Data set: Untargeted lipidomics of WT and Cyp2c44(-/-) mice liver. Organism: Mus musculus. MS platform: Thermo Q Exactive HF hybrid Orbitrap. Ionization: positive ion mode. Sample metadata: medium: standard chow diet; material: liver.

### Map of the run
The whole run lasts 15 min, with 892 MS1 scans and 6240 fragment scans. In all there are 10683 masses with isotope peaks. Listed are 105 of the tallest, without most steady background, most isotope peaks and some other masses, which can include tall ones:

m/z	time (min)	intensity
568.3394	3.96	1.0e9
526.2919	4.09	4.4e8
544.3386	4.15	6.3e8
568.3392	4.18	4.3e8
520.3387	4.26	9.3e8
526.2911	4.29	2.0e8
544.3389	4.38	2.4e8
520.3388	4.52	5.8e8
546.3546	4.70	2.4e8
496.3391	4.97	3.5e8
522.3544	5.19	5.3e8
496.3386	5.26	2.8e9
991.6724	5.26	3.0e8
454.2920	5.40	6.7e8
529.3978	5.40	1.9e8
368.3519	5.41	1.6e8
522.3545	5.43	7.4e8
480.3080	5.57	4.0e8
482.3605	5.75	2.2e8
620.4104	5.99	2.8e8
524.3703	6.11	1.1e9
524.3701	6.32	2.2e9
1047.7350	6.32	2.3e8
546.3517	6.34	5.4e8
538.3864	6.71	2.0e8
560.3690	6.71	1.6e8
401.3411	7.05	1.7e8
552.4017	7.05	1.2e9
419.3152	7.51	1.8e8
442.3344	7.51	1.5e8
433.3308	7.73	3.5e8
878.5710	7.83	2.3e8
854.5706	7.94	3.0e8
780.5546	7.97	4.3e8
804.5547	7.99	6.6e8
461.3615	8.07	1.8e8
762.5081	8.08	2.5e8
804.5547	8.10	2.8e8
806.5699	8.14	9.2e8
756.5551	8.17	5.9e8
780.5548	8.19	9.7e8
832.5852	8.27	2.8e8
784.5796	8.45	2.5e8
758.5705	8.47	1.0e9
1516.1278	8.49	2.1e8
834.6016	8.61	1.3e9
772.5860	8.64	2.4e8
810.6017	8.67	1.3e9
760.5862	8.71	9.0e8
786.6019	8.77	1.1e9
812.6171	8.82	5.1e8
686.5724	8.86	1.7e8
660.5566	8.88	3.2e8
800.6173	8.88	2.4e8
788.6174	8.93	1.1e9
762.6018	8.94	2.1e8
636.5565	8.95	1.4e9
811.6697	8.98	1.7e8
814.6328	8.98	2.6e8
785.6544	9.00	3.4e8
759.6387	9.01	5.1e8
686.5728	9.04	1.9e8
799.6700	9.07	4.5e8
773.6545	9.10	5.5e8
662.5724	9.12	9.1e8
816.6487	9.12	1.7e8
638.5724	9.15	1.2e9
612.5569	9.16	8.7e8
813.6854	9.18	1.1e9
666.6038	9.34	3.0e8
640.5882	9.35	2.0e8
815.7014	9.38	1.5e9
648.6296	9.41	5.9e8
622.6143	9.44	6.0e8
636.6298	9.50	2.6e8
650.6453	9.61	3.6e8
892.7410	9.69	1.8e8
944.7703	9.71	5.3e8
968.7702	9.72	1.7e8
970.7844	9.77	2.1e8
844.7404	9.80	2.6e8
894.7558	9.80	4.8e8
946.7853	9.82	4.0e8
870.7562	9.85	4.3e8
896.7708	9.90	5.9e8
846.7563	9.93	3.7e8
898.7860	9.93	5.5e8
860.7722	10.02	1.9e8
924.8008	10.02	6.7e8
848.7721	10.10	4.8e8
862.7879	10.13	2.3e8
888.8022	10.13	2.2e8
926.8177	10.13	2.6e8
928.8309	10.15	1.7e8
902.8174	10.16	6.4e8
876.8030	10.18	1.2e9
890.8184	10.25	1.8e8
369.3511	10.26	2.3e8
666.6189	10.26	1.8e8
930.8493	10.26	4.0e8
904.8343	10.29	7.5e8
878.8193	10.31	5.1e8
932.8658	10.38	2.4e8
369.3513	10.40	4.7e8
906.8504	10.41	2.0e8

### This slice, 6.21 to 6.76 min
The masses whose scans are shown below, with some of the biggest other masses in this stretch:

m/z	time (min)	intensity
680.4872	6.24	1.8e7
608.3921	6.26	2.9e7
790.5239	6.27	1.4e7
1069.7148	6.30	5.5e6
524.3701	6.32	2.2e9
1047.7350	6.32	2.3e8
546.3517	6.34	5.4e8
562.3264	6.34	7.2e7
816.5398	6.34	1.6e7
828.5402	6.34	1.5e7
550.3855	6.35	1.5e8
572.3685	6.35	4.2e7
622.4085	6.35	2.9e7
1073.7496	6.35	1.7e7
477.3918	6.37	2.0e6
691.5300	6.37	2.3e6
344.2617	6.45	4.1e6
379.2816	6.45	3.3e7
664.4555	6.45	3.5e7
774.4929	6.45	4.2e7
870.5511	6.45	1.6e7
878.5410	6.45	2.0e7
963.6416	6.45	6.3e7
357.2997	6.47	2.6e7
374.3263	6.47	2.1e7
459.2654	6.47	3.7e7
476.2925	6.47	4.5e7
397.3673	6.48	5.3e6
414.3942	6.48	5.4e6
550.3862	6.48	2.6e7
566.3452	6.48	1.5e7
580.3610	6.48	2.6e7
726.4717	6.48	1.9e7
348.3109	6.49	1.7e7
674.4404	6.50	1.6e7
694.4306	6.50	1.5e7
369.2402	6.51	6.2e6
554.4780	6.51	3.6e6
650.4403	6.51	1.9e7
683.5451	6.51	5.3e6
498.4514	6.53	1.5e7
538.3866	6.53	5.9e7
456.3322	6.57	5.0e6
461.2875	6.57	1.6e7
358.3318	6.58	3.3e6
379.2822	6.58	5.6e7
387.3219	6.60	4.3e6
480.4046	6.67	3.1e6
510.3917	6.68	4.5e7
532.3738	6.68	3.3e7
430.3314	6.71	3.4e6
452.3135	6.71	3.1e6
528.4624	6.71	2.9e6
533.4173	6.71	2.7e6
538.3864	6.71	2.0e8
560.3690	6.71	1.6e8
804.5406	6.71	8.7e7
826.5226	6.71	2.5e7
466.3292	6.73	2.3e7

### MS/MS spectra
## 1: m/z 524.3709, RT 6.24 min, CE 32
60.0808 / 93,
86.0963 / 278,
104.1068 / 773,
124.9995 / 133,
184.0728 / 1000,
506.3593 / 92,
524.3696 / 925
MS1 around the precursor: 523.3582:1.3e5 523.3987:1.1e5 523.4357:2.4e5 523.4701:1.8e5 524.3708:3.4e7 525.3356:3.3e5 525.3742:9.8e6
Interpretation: [M+H]+ of LPC 18:0, C26H54NO7P (rule-based lipid annotation).
Annotated peaks: m/z 524.3696 C26H55NO7P+ precursor; m/z 506.3593 C26H53NO6P+ (H2O lost); m/z 184.0728 C5H15NO4P+; m/z 124.9995 C2H6O4P+; m/z 104.1068 C5H14NO+; m/z 86.0963 C5H12N+; m/z 60.0808 C3H10N+

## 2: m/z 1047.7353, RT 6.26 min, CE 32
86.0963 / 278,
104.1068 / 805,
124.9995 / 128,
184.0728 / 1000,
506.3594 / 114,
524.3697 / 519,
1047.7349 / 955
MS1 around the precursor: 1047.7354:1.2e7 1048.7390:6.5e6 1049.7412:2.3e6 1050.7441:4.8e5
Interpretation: Elutes with scan 1, and the two masses fit one molecule, C26H54NO7P, as [M+H]+ there and [2M+H]+ here. The ion is then C52H109N2O14P2+.
Annotated peaks: m/z 1047.7349 C52H109N2O14P2+ precursor; m/z 184.0728 C5H15NO4P+; m/z 124.9995 C2H6O4P+; m/z 104.1068 C5H14NO+; m/z 86.0963 C5H12N+

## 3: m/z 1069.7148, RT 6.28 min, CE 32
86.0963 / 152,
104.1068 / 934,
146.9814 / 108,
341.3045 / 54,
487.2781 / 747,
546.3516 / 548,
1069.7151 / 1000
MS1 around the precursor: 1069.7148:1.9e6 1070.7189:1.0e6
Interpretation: Comes out with scan 1, and together they fit one molecule, C26H54NO7P, as [M+H]+ there and [2M+Na]+ here. So this ion is probably C52H108N2NaO14P2+.
Annotated peaks: m/z 1069.7151 C52H108N2NaO14P2+ precursor; m/z 146.9814 C2H5NaO4P+; m/z 104.1068 C5H14NO+; m/z 86.0963 C5H12N+

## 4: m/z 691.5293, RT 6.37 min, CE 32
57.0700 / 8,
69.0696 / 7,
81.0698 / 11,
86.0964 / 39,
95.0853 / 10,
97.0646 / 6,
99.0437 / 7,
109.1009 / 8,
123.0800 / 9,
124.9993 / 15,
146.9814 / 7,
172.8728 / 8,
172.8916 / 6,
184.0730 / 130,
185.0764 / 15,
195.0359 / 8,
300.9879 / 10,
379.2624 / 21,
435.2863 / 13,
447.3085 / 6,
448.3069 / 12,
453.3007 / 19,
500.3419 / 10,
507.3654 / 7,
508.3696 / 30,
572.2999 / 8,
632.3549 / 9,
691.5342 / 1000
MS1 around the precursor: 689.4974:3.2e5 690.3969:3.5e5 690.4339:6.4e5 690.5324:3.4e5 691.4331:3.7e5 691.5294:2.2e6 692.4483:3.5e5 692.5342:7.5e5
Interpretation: Fragments with one fitting formula: 109.1009 C8H13+, 95.0853 C7H11+, 86.0964 C5H12N+, 81.0698 C6H9+, 69.0696 C5H9+, 57.0700 C4H9+.

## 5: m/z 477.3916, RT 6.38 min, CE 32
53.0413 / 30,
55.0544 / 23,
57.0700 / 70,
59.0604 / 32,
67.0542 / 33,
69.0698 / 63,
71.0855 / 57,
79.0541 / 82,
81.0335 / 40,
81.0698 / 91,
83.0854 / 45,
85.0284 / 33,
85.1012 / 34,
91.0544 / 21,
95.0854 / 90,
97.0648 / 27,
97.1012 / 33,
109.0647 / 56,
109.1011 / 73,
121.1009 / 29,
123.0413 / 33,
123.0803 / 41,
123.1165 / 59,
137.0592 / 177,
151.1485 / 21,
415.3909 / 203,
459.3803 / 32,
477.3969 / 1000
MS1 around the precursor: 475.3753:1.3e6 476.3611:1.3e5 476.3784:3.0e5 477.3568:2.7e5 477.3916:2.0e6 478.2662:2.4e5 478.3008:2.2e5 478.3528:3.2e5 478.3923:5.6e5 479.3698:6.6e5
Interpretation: Neutral losses: H2O to 459.3803. Fragments with one fitting formula: 151.1485 C11H19+, 109.1011 C8H13+, 97.1012 C7H13+, 95.0854 C7H11+, 91.0544 C7H7+, 85.1012 C6H13+, 85.0284 C4H5O2+, 83.0854 C6H11+, 81.0698 C6H9+, 79.0541 C6H7+, 71.0855 C5H11+, 69.0698 C5H9+, 67.0542 C5H7+, 59.0604 C2H7N2+, 57.0700 C4H9+, 55.0544 C4H7+. Ranked ion formulas (unconfirmed): C28H54NaO4+, score 0.19.

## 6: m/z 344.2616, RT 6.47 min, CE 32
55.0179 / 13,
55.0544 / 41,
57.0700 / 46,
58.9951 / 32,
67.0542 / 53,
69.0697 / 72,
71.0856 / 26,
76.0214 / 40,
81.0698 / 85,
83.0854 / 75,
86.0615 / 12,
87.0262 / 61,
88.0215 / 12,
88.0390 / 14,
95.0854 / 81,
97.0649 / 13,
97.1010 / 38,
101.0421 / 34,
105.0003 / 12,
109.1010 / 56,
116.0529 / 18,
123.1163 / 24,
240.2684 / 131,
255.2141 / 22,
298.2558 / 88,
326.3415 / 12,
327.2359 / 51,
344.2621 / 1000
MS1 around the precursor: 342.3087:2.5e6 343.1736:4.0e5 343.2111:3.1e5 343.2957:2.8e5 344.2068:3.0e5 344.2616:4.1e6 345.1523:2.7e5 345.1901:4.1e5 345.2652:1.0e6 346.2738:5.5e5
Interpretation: Likely formula C19H37NO2S ([M+H]+, ion C19H38NO2S+). (p = 0.97). Likely class: Carboxylic acids and derivatives.
Possible structures for C19H37NO2S [M+H]+ (probability): 0.21 CCCCCCCCCCCCCCCC1NC(C(=O)O)CS1 (in silico); 0.79 not listed
Annotated peaks: m/z 344.2621 C19H38NO2S+ precursor; m/z 327.2359 C19H35O2S+ (NH3 lost); m/z 298.2558 C18H36NS+ (CH2O2 lost); m/z 255.2141 C16H31S+ (C3H7NO2 lost); m/z 240.2684 C16H34N+; m/z 116.0529 C5H10NS+; m/z 109.1010 C8H13+; m/z 105.0003 C3H5O2S+; m/z 101.0421 C5H9S+; m/z 97.1010 C7H13+; m/z 97.0649 C6H9O+; m/z 95.0854 C7H11+; m/z 88.0390 C3H6NO2+; m/z 88.0215 C3H6NS+; m/z 87.0262 C4H7S+; m/z 83.0854 C6H11+; m/z 81.0698 C6H9+; m/z 76.0214 C2H6NS+; m/z 71.0856 C5H11+; m/z 69.0697 C5H9+; m/z 67.0542 C5H7+; m/z 58.9951 C2H3S+; m/z 57.0700 C4H9+; m/z 55.0544 C4H7+; m/z 55.0179 C3H3O+

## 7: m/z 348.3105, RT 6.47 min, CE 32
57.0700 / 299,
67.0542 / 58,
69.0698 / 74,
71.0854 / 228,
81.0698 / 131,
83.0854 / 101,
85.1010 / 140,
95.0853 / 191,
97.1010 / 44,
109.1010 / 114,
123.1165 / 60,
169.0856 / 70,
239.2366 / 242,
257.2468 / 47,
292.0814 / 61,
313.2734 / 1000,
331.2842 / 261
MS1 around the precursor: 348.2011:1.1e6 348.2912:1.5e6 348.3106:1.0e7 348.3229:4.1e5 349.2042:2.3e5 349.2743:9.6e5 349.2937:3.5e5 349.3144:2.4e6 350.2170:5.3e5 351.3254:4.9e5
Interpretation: Tentative: MG 16:0 (C19H38O4, [M+NH4]+). The spectrum gives chain length, not branching or attachment site. Belongs to monoacylglycerol.
Annotated peaks: m/z 331.2842 C19H39O4+ (NH3 lost); m/z 313.2734 C19H37O3+ (H2O + NH3 lost); m/z 257.2468 C16H33O2+ (C3H9NO2 lost); m/z 239.2366 C16H31O+; m/z 109.1010 C8H13+; m/z 97.1010 C7H13+; m/z 95.0853 C7H11+; m/z 85.1010 C6H13+; m/z 83.0854 C6H11+; m/z 81.0698 C6H9+; m/z 71.0854 C5H11+

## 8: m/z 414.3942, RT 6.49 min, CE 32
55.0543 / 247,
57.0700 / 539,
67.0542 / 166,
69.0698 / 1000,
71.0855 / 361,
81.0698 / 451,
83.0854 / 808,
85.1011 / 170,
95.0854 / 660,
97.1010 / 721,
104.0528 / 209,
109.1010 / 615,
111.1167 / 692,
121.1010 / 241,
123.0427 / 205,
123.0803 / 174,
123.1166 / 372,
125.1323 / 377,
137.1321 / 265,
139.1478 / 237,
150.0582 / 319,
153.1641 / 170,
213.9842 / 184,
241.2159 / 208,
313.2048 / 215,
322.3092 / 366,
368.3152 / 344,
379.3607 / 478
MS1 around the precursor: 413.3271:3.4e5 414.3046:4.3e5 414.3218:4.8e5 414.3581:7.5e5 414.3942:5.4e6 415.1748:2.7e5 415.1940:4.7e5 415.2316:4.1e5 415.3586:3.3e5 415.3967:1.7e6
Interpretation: Ion formula C25H52NO3+; adduct and structure open. This ion alone may not settle the call. (p = 0.98).
Annotated peaks: m/z 241.2159 C15H29O2+; m/z 153.1641 C11H21+; m/z 139.1478 C10H19+; m/z 137.1321 C10H17+; m/z 125.1323 C9H17+; m/z 111.1167 C8H15+; m/z 109.1010 C8H13+; m/z 97.1010 C7H13+; m/z 95.0854 C7H11+; m/z 85.1011 C6H13+; m/z 83.0854 C6H11+; m/z 81.0698 C6H9+; m/z 71.0855 C5H11+; m/z 69.0698 C5H9+; m/z 67.0542 C5H7+; m/z 57.0700 C4H9+; m/z 55.0543 C4H7+

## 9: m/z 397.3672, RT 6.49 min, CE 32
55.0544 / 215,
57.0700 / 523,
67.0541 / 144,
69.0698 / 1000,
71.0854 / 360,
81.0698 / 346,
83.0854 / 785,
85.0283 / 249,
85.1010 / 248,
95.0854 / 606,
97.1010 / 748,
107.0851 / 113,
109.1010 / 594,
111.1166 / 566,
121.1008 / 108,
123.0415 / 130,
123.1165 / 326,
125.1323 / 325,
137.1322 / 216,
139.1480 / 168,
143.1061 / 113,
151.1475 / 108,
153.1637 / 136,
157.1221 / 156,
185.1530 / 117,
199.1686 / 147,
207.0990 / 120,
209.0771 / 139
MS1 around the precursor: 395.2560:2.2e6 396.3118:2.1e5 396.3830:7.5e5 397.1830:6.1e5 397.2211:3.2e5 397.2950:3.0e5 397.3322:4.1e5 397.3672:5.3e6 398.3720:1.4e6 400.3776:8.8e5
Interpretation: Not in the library, but it fragments like FA 22:1 offset by +58.0419 = +C3H6O. Likely C25H48O3, observed as [M+H]+. The scaffold is a hypothesis.
Annotated peaks: m/z 185.1530 C11H21O2+; m/z 157.1221 C9H17O2+; m/z 151.1475 C11H19+; m/z 143.1061 C8H15O2+; m/z 137.1322 C10H17+; m/z 125.1323 C9H17+; m/z 111.1166 C8H15+; m/z 109.1010 C8H13+; m/z 107.0851 C8H11+; m/z 97.1010 C7H13+; m/z 95.0854 C7H11+; m/z 85.1010 C6H13+; m/z 83.0854 C6H11+; m/z 81.0698 C6H9+; m/z 71.0854 C5H11+; m/z 69.0698 C5H9+; m/z 67.0541 C5H7+; m/z 57.0700 C4H9+; m/z 55.0544 C4H7+

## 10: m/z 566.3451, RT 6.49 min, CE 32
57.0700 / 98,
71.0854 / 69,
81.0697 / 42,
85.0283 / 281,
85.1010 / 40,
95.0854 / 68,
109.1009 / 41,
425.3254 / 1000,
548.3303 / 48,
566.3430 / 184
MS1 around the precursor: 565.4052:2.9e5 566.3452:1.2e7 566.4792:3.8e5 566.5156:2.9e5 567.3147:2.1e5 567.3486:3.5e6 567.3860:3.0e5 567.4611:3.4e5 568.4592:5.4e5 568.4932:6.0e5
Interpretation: Ion formula C27H53NO9P+; adduct and structure open. (p = 0.96). Likely class: Glycerophospholipids.
Annotated peaks: m/z 566.3430 C27H53NO9P+ precursor; m/z 548.3303 C27H51NO8P+ (H2O lost); m/z 425.3254 C25H45O5+; m/z 109.1009 C8H13+; m/z 95.0854 C7H11+; m/z 85.1010 C6H13+; m/z 85.0283 C4H5O2+; m/z 81.0697 C6H9+; m/z 71.0854 C5H11+; m/z 57.0700 C4H9+

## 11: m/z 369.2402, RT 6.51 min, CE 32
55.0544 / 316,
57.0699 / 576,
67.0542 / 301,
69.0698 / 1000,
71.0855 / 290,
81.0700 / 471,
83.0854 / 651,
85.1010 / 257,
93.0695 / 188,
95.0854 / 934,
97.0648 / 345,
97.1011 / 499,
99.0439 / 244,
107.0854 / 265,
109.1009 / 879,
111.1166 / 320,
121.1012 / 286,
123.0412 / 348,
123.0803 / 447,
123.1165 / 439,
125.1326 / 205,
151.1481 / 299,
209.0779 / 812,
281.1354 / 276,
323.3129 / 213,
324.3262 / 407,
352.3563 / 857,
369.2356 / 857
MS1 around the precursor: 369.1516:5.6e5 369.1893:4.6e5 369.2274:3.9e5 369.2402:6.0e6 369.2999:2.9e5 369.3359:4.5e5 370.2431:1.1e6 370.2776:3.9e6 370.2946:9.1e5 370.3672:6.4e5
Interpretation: Comes out with scan 7, and together they fit one molecule, C19H38O4, as [M+NH4]+ there and [M+K]+ here. Probably MG 16:0, C19H38O4, as [M+K]+. This ion alone may not settle the call. (p = 0.84).
Annotated peaks: m/z 369.2356 C19H38KO4+ precursor; m/z 151.1481 C11H19+; m/z 125.1326 C9H17+; m/z 111.1166 C8H15+; m/z 109.1009 C8H13+; m/z 107.0854 C8H11+; m/z 99.0439 C5H7O2+; m/z 97.1011 C7H13+; m/z 97.0648 C6H9O+; m/z 95.0854 C7H11+; m/z 93.0695 C7H9+; m/z 85.1010 C6H13+; m/z 83.0854 C6H11+; m/z 81.0700 C6H9+; m/z 71.0855 C5H11+; m/z 69.0698 C5H9+; m/z 67.0542 C5H7+; m/z 57.0699 C4H9+; m/z 55.0544 C4H7+

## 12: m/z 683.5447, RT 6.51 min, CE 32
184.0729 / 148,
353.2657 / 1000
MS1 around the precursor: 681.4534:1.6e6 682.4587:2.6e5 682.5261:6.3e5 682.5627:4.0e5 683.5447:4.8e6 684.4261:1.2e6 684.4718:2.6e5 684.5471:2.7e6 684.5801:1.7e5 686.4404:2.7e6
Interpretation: Elutes with scan 11, and the two masses fit one molecule, C19H38O4, as [M+K]+ there and [2M+Na]+ here. So this ion is probably C38H76NaO8+.

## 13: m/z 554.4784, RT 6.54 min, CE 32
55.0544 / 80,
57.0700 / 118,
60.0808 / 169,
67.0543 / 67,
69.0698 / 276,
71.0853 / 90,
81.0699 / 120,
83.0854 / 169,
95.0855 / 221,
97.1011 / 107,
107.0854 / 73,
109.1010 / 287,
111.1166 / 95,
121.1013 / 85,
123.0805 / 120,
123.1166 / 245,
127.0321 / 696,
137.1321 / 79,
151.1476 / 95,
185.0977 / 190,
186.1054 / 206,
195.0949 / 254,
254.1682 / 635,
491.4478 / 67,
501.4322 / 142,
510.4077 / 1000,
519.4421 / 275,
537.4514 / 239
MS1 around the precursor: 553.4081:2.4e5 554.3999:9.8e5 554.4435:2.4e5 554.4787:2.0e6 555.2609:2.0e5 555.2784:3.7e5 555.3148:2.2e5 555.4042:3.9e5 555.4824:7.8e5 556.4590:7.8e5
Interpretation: Likely formula C33H60O5 ([M+NH4]+, ion C33H64NO5+).

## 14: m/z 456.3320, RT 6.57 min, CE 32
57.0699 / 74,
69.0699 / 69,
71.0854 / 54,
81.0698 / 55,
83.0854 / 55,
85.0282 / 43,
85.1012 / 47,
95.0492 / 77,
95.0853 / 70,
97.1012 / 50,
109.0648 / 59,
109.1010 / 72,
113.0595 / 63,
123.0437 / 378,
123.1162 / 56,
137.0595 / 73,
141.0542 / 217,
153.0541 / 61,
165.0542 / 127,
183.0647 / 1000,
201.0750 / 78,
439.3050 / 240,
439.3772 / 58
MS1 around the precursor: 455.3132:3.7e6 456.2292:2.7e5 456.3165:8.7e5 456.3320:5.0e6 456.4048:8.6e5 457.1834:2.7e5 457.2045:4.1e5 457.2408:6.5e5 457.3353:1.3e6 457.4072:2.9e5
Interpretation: Likely formula C25H42O6 ([M+NH4]+, ion C25H46NO6+). (p = 0.96).
Annotated peaks: m/z 439.3050 C25H43O6+ (NH3 lost); m/z 201.0750 C9H13O5+; m/z 183.0647 C9H11O4+; m/z 165.0542 C9H9O3+; m/z 153.0541 C8H9O3+; m/z 141.0542 C7H9O3+; m/z 137.0595 C8H9O2+; m/z 123.0437 C7H7O2+; m/z 113.0595 C6H9O2+; m/z 109.1010 C8H13+; m/z 109.0648 C7H9O+; m/z 97.1012 C7H13+; m/z 95.0853 C7H11+; m/z 95.0492 C6H7O+; m/z 85.1012 C6H13+; m/z 85.0282 C4H5O2+; m/z 83.0854 C6H11+; m/z 81.0698 C6H9+; m/z 71.0854 C5H11+; m/z 69.0699 C5H9+; m/z 57.0699 C4H9+

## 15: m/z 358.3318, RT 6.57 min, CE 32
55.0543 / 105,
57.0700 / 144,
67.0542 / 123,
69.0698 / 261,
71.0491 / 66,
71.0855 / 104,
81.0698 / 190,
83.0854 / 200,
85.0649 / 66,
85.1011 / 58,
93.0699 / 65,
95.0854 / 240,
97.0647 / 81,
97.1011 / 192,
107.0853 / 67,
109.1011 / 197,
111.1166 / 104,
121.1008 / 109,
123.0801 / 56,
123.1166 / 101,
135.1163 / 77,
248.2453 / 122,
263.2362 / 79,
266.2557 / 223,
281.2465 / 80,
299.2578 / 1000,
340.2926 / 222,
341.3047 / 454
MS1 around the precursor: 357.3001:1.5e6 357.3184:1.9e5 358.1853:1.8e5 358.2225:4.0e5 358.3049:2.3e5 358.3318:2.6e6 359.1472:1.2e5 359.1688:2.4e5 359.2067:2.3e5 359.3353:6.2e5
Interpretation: Likely formula C21H40O3 ([M+NH4]+, ion C21H44NO3+). (p = 0.91).
Annotated peaks: m/z 341.3047 C21H41O3+ (NH3 lost); m/z 299.2578 C18H35O3+ (C3H9N lost); m/z 281.2465 C18H33O2+; m/z 263.2362 C18H31O+; m/z 135.1163 C10H15+; m/z 111.1166 C8H15+; m/z 109.1011 C8H13+; m/z 107.0853 C8H11+; m/z 97.1011 C7H13+; m/z 97.0647 C6H9O+; m/z 95.0854 C7H11+; m/z 93.0699 C7H9+; m/z 85.1011 C6H13+; m/z 85.0649 C5H9O+; m/z 83.0854 C6H11+; m/z 81.0698 C6H9+; m/z 71.0855 C5H11+; m/z 71.0491 C4H7O+; m/z 69.0698 C5H9+; m/z 67.0542 C5H7+; m/z 57.0700 C4H9+; m/z 55.0543 C4H7+

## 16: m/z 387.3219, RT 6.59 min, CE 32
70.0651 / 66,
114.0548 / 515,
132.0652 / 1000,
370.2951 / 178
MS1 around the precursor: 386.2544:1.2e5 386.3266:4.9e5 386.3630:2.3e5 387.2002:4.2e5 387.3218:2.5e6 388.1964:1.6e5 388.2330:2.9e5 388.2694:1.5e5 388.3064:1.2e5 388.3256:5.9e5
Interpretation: Likely formula C21H39NO4 ([M+NH4]+, ion C21H43N2O4+). (p = 0.85).
Annotated peaks: m/z 370.2951 C21H40NO4+ (NH3 lost); m/z 132.0652 C5H10NO3+; m/z 114.0548 C5H8NO2+; m/z 70.0651 C4H8N+

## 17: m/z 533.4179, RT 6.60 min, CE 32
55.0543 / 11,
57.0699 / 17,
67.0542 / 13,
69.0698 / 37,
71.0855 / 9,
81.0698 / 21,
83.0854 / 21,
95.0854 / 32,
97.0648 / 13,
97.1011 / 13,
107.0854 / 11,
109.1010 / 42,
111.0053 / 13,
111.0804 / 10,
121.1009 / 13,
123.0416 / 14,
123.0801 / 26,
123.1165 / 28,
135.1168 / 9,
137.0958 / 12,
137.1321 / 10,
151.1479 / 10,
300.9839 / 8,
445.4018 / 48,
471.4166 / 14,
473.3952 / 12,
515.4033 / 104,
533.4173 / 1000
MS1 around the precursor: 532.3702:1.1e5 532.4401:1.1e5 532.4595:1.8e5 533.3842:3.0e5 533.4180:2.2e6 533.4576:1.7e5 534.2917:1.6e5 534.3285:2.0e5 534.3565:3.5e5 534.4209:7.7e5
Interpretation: Likely formula C31H58O5 ([M+Na]+, ion C31H58NaO5+). This ion alone may not settle the call. (p = 0.92).
Annotated peaks: m/z 533.4173 C31H58NaO5+ precursor; m/z 515.4033 C31H56NaO4+ (H2O lost); m/z 473.3952 C29H54NaO3+ (C2H4O2 lost); m/z 471.4166 C30H56NaO2+ (CH2O3 lost); m/z 151.1479 C11H19+; m/z 137.1321 C10H17+; m/z 137.0958 C9H13O+; m/z 135.1168 C10H15+; m/z 123.0416 C5H8NaO2+; m/z 111.0804 C7H11O+; m/z 111.0053 C3H4NaO3+; m/z 109.1010 C8H13+; m/z 107.0854 C8H11+; m/z 97.1011 C7H13+; m/z 97.0648 C6H9O+; m/z 95.0854 C7H11+; m/z 83.0854 C6H11+; m/z 81.0698 C6H9+; m/z 71.0855 C5H11+; m/z 69.0698 C5H9+; m/z 67.0542 C5H7+; m/z 57.0699 C4H9+; m/z 55.0543 C4H7+

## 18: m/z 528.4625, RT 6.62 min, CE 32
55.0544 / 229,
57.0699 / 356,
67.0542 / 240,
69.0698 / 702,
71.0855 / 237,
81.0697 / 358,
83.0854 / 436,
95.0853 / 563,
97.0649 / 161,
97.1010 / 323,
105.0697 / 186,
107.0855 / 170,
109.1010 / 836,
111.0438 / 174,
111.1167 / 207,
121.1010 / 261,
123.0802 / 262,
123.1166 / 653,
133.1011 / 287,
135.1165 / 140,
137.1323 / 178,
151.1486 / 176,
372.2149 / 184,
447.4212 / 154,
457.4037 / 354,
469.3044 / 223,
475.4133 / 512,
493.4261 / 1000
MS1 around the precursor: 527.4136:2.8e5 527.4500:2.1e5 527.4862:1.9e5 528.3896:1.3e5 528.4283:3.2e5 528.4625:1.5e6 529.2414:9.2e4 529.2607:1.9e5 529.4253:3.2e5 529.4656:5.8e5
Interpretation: Elutes with scan 17, and the two masses fit one molecule, C31H58O5, as [M+Na]+ there and [M+NH4]+ here. The ion is then C31H62NO5+.
Annotated peaks: m/z 493.4261 C31H57O4+ (H2O + NH3 lost); m/z 475.4133 C31H55O3+ (2 H2O + NH3 lost); m/z 457.4037 C31H53O2+; m/z 447.4212 C30H55O2+; m/z 151.1486 C11H19+; m/z 137.1323 C10H17+; m/z 135.1165 C10H15+; m/z 133.1011 C10H13+; m/z 111.1167 C8H15+; m/z 111.0438 C6H7O2+; m/z 109.1010 C8H13+; m/z 107.0855 C8H11+; m/z 105.0697 C8H9+; m/z 97.1010 C7H13+; m/z 97.0649 C6H9O+; m/z 95.0853 C7H11+; m/z 83.0854 C6H11+; m/z 81.0697 C6H9+; m/z 71.0855 C5H11+; m/z 69.0698 C5H9+; m/z 67.0542 C5H7+; m/z 57.0699 C4H9+; m/z 55.0544 C4H7+

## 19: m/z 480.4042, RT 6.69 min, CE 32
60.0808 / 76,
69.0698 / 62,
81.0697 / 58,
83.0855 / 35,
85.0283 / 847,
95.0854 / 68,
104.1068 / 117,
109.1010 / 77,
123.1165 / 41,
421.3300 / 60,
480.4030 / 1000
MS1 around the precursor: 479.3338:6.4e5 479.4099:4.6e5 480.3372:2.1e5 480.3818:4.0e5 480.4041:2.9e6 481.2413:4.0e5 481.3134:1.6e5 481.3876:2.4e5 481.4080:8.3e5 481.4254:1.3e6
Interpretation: Fragments are those of a acylcarnitine. Mass fits CAR 22:2, C29H53NO4, as [M+H]+.
Annotated peaks: m/z 480.4030 C29H54NO4+ precursor; m/z 421.3300 C26H45O4+ (C3H9N lost); m/z 109.1010 C8H13+; m/z 104.1068 C5H14NO+; m/z 95.0854 C7H11+; m/z 85.0283 C4H5O2+; m/z 83.0855 C6H11+; m/z 81.0697 C6H9+; m/z 69.0698 C5H9+; m/z 60.0808 C3H10N+

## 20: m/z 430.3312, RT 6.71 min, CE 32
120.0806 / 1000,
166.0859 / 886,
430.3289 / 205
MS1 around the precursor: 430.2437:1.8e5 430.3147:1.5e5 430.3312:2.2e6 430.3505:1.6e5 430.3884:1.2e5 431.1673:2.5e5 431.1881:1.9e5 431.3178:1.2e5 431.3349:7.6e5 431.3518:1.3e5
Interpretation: Likely formula C27H43NO3 ([M+H]+, ion C27H44NO3+). (p = 0.98). Likely class: Carboxylic acids and derivatives.
Annotated peaks: m/z 430.3289 C27H44NO3+ precursor; m/z 166.0859 C9H12NO2+; m/z 120.0806 C8H10N+

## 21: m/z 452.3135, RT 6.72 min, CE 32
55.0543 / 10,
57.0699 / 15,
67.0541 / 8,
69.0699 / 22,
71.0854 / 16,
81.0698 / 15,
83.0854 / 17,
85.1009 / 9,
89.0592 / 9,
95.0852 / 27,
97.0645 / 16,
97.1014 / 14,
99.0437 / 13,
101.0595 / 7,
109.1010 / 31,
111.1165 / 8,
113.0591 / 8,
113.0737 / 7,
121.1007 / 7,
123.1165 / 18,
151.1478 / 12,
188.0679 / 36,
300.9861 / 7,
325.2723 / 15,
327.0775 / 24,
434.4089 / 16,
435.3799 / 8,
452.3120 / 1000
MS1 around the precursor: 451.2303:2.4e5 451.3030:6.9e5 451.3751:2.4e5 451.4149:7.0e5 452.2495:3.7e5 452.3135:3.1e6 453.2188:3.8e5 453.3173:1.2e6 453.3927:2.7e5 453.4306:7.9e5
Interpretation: Elutes with scan 20, and the two masses fit one molecule, C27H43NO3, as [M+H]+ there and [M+Na]+ here. The ion is then C27H43NNaO3+.
Annotated peaks: m/z 452.3120 C27H43NNaO3+ precursor; m/z 188.0679 C9H11NNaO2+; m/z 151.1478 C11H19+; m/z 113.0591 C6H9O2+; m/z 111.1165 C8H15+; m/z 109.1010 C8H13+; m/z 101.0595 C5H9O2+; m/z 99.0437 C5H7O2+; m/z 97.1014 C7H13+; m/z 97.0645 C6H9O+; m/z 95.0852 C7H11+; m/z 85.1009 C6H13+; m/z 83.0854 C6H11+; m/z 81.0698 C6H9+; m/z 71.0854 C5H11+; m/z 69.0699 C5H9+; m/z 67.0541 C5H7+; m/z 57.0699 C4H9+; m/z 55.0543 C4H7+

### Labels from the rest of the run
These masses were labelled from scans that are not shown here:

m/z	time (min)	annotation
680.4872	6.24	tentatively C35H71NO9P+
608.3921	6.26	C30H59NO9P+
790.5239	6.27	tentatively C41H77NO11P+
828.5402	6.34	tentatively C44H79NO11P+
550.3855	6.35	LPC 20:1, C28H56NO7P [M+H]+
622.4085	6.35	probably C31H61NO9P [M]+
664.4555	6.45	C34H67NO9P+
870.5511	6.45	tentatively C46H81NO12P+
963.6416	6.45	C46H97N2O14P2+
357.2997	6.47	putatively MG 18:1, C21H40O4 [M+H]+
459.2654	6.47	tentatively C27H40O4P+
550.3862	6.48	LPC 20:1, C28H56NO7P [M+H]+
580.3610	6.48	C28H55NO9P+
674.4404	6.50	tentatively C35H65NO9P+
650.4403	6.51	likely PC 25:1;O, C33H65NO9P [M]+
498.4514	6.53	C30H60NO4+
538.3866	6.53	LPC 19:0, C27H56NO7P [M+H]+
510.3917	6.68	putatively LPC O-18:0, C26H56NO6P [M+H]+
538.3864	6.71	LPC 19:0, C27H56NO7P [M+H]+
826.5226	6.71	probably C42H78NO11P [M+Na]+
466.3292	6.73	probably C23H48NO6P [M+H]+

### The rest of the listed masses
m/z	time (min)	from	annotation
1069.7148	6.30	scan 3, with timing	probably [2M+Na]+ of the molecule that gives 524.3701 (LPC 18:0)
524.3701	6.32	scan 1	LPC 18:0, C26H54NO7P [M+H]+
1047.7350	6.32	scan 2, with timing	probably [2M+H]+ of the molecule that gives 524.3701 (LPC 18:0)
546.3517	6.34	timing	probably [M+Na]+ of the molecule that gives 524.3701 (LPC 18:0)
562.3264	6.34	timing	probably [M+K]+ of the molecule that gives 524.3701 (LPC 18:0)
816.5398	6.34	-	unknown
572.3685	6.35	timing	probably [M+Na]+ of the molecule that gives 550.3855 (LPC 20:1)
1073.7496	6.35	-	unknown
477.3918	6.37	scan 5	unknown
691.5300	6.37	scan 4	unknown
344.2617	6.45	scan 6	probably C19H37NO2S [M+H]+
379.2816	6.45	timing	probably [M+Na]+ of the molecule that gives 357.2997 (putatively MG 18:1)
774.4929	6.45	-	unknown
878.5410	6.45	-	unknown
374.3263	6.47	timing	probably [M+NH4]+ of the molecule that gives 357.2997 (putatively MG 18:1)
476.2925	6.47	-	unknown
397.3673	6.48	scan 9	probably C25H48O3 [M+H]+
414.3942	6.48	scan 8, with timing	probably [M+NH4]+ of the molecule that gives 397.3673 (C25H48O3)
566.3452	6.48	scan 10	C27H53NO9P+
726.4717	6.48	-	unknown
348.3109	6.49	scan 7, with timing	probably [M+NH4]+ of the molecule that gives 369.2402 (likely MG 16:0)
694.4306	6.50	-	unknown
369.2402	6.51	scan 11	likely MG 16:0, C19H38O4 [M+K]+
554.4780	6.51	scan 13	probably C33H60O5 [M+NH4]+
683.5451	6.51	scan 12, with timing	probably [2M+Na]+ of the molecule that gives 369.2402 (likely MG 16:0)
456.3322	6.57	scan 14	probably C25H42O6 [M+NH4]+
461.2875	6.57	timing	probably [M+Na]+ of the molecule that gives 456.3322 (C25H42O6)
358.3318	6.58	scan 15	probably C21H40O3 [M+NH4]+
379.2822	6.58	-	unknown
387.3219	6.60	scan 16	probably C21H39NO4 [M+NH4]+
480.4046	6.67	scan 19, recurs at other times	CAR 22:2, C29H53NO4 [M+H]+ (perhaps background, or a peak's tail)
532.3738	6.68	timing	probably [M+Na]+ of the molecule that gives 510.3917 (putatively LPC O-18:0)
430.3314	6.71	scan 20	probably C27H43NO3 [M+H]+
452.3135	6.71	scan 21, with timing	probably [M+Na]+ of the molecule that gives 430.3314 (C27H43NO3)
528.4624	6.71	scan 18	probably C31H58O5 [M+NH4]+
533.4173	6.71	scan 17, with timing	probably [M+Na]+ of the molecule that gives 528.4624 (C31H58O5)
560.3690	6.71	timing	probably [M+Na]+ of the molecule that gives 538.3864 (LPC 19:0)
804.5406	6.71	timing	probably [M+H]+ of the molecule that gives 826.5226 (C42H78NO11P)

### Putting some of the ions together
- At 6.32 min, 5 masses probably come from one molecule, LPC 18:0 (C26H54NO7P): 524.3701 [M+H]+, 546.3517 [M+Na]+, 562.3264 [M+K]+, 1047.7350 [2M+H]+ and 1069.7148 [2M+Na]+.
- At 6.35 min, 2 masses probably come from one molecule, LPC 20:1 (C28H56NO7P): 550.3855 [M+H]+ and 572.3685 [M+Na]+.
- At 6.47 min, 3 masses probably come from one molecule, putatively MG 18:1 (C21H40O4): 357.2997 [M+H]+, 379.2816 [M+Na]+ and 374.3263 [M+NH4]+.
- At 6.48 min, 2 masses probably come from one molecule, C25H48O3: 397.3673 [M+H]+ and 414.3942 [M+NH4]+.
- At 6.51 min, 3 masses probably come from one molecule, likely MG 16:0 (C19H38O4): 369.2402 [M+K]+, 348.3109 [M+NH4]+ and 683.5451 [2M+Na]+.
- At 6.57 min, 2 masses probably come from one molecule, C25H42O6: 456.3322 [M+NH4]+ and 461.2875 [M+Na]+.
- At 6.68 min, 2 masses probably come from one molecule, putatively LPC O-18:0 (C26H56NO6P): 510.3917 [M+H]+ and 532.3738 [M+Na]+.
- At 6.71 min, 2 masses probably come from one molecule, LPC 19:0 (C27H56NO7P): 538.3864 [M+H]+ and 560.3690 [M+Na]+.
- At 6.71 min, 2 masses probably come from one molecule, C27H43NO3: 430.3314 [M+H]+ and 452.3135 [M+Na]+.
- At 6.71 min, 2 masses probably come from one molecule, C31H58O5: 528.4624 [M+NH4]+ and 533.4173 [M+Na]+.
- At 6.71 min, 2 masses probably come from one molecule, C42H78NO11P: 826.5226 [M+Na]+ and 804.5406 [M+H]+.